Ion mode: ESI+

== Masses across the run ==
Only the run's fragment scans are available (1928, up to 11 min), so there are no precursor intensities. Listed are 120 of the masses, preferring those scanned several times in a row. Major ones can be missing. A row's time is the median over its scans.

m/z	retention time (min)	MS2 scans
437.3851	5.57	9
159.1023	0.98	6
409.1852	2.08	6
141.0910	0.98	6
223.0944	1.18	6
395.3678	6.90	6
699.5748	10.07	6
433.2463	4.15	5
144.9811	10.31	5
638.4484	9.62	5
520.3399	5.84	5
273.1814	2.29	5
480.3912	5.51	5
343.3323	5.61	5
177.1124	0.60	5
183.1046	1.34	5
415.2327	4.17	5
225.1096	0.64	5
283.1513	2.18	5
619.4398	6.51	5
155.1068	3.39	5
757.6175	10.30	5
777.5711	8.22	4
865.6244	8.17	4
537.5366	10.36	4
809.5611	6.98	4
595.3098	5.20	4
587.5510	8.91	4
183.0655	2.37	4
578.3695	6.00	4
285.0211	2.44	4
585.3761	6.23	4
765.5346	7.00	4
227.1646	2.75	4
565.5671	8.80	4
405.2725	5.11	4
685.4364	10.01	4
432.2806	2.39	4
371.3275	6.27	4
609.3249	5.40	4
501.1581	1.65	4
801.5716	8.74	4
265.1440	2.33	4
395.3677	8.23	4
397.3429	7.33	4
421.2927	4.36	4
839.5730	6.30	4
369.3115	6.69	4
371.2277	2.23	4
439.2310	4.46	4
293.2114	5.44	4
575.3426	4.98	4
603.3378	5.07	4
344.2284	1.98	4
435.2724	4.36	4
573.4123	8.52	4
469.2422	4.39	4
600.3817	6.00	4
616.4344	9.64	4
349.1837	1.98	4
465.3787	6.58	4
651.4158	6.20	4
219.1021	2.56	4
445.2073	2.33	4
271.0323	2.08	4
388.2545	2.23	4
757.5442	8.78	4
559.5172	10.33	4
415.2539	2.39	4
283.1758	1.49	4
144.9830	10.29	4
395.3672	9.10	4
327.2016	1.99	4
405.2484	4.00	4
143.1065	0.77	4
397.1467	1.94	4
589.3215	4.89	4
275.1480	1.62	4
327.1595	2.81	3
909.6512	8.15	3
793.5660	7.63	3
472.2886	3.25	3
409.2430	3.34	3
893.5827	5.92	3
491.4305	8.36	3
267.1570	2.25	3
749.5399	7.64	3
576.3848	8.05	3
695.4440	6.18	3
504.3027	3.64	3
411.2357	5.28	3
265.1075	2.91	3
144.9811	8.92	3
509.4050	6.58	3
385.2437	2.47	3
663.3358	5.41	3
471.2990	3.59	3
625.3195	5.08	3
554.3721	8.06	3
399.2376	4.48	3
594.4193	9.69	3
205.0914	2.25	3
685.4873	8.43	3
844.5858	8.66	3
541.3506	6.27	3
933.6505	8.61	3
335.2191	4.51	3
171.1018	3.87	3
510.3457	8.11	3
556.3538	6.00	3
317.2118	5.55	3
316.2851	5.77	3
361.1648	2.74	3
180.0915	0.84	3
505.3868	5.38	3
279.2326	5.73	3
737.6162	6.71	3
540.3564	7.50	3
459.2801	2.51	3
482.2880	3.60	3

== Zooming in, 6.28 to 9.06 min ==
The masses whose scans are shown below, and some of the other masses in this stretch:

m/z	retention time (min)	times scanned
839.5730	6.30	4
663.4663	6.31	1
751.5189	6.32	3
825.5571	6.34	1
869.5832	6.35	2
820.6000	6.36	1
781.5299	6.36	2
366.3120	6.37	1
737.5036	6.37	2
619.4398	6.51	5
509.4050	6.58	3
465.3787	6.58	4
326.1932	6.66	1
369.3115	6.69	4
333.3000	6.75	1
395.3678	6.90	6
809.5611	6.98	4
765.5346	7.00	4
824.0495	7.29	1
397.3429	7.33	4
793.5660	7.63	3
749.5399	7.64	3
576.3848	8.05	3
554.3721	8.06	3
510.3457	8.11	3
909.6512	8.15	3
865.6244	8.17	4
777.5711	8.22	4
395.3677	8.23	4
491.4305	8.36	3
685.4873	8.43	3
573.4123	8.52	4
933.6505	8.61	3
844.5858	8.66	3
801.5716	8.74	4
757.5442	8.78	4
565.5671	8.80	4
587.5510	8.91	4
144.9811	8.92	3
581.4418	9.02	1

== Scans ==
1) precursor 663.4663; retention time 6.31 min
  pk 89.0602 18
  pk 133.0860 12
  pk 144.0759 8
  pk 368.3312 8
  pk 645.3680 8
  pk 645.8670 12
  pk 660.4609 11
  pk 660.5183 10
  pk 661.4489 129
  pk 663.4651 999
The ion is C33H68NaO11+. This ion alone may not settle the call.

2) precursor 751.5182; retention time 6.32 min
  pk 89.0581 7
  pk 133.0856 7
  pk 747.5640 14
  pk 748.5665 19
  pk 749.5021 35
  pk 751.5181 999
Tentative composition C43H77O6P2+. A better scan would help confirm this.

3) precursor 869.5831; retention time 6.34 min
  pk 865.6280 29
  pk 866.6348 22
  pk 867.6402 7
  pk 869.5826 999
Tentative composition C42H86NaO16+. This ion alone may not settle the call.

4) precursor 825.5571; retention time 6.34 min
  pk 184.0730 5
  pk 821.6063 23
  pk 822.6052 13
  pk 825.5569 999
Tentative composition C40H82NaO15+. This ion alone may not settle the call.

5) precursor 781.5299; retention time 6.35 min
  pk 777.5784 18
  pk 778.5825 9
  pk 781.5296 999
Tentative composition C38H78NaO14+. This ion alone may not settle the call.

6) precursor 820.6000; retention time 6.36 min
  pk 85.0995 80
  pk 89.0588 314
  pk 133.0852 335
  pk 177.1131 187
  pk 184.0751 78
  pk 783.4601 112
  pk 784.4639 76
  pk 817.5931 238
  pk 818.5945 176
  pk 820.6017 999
Tentative composition C40H86NO15+. A better scan would help confirm this.

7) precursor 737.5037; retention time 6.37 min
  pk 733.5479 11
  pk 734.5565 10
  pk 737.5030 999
Tentative composition C36H74NaO13+. A better scan would help confirm this.

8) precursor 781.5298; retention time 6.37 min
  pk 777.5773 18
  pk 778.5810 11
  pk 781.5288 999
Tentative composition C38H78NaO14+. This ion alone may not settle the call.

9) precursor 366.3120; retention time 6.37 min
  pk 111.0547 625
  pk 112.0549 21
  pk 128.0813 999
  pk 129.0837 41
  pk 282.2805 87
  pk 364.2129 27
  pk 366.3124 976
C21H40N3O2+; most likely C21H39N3O2 as [M+H]+. No structure assigned.
Assigned peaks: 111.0547 C5H7N2O+ | 128.0813 C5H10N3O+ | 282.2805 C18H36NO+ loss of C3H4N2O | 366.3124 C21H40N3O2+ precursor

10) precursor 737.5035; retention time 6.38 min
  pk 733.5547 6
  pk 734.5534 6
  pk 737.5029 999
Tentative composition C36H74NaO13+. A better scan would help confirm this.

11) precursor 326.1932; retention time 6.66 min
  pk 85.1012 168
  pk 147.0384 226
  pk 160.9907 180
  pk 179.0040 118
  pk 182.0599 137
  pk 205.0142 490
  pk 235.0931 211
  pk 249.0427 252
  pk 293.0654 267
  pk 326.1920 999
Fragments with one fitting formula: 85.1012 C6H13+.

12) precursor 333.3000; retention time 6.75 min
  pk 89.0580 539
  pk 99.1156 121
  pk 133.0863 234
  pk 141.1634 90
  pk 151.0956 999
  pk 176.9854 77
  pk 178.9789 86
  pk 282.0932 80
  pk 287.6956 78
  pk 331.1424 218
C19H41O4+; most likely C19H40O4 as [M+H]+. No structure assigned.
Chance of each structure for C19H40O4 [M+H]+: 2-[2-(2-tridecoxyethoxy)ethoxy]ethanol, CCCCCCCCCCCCCOCCOCCOCCO: 43% | 2-[2-(2-tridecan-6-yloxyethoxy)ethoxy]ethanol, CCCCCCCC(CCCCC)OCCOCCOCCO: 4% | 2-[2-[2-(2-pentyloctoxy)ethoxy]ethoxy]ethanol, CCCCCCC(CCCCC)COCCOCCOCCO: 3% | 2-[2-(2-tridecan-5-yloxyethoxy)ethoxy]ethanol, CCCCCCCCC(CCCC)OCCOCCOCCO: 3% | other: 47%
Assigned peaks: 141.1634 C10H21+ | 151.0956 C6H15O4+

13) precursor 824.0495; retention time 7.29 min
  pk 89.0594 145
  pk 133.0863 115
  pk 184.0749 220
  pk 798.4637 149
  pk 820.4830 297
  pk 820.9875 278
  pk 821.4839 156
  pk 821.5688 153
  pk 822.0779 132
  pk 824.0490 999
Fragments with one fitting formula: 133.0863 C6H13O3+, 89.0594 C4H9O2+.

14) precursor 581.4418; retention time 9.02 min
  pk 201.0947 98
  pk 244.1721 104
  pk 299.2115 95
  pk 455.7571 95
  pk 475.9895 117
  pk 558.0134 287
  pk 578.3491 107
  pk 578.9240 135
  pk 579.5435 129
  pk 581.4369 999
Not annotated.

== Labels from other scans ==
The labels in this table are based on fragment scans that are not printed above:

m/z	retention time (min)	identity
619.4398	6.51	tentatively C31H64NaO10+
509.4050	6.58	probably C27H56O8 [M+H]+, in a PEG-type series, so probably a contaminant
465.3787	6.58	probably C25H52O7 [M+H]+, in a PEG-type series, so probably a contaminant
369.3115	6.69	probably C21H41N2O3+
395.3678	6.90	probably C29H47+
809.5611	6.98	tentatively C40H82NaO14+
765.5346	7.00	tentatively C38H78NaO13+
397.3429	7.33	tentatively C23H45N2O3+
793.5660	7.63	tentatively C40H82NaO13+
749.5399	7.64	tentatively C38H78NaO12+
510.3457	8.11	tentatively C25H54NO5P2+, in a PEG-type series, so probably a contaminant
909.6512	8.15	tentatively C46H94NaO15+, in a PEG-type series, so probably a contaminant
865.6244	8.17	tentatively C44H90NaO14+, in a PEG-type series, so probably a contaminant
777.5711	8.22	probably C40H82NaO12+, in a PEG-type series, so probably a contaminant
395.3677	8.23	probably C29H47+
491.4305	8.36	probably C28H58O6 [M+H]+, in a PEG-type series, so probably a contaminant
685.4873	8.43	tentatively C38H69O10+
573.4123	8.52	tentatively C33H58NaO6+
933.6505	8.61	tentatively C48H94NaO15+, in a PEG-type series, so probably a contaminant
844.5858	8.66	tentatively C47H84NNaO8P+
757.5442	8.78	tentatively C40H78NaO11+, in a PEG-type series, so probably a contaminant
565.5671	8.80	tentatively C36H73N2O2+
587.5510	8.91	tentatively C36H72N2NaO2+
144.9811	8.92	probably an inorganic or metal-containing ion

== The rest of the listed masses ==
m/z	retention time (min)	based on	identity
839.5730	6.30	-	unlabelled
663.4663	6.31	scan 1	probably C33H68NaO11+
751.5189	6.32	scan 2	tentatively C43H77O6P2+
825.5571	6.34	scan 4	tentatively C40H82NaO15+, in a PEG-type series, so probably a contaminant
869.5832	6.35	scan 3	tentatively C42H86NaO16+, in a PEG-type series, so probably a contaminant
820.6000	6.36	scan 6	tentatively C40H86NO15+
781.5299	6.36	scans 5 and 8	tentatively C38H78NaO14+, in a PEG-type series, so probably a contaminant
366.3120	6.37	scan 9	probably C21H39N3O2 [M+H]+
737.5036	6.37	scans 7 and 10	tentatively C36H74NaO13+, in a PEG-type series, so probably a contaminant
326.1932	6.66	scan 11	unlabelled
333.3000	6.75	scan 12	probably C19H40O4 [M+H]+, in a PEG-type series, so probably a contaminant
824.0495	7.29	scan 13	unlabelled
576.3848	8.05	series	likely a PEG-type polymer or detergent, one of a series with steps of C2H4O
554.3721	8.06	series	likely a PEG-type polymer or detergent, one of a series with steps of C2H4O
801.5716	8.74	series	likely a PEG-type polymer or detergent, one of a series with steps of C2H4O
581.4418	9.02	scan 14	unlabelled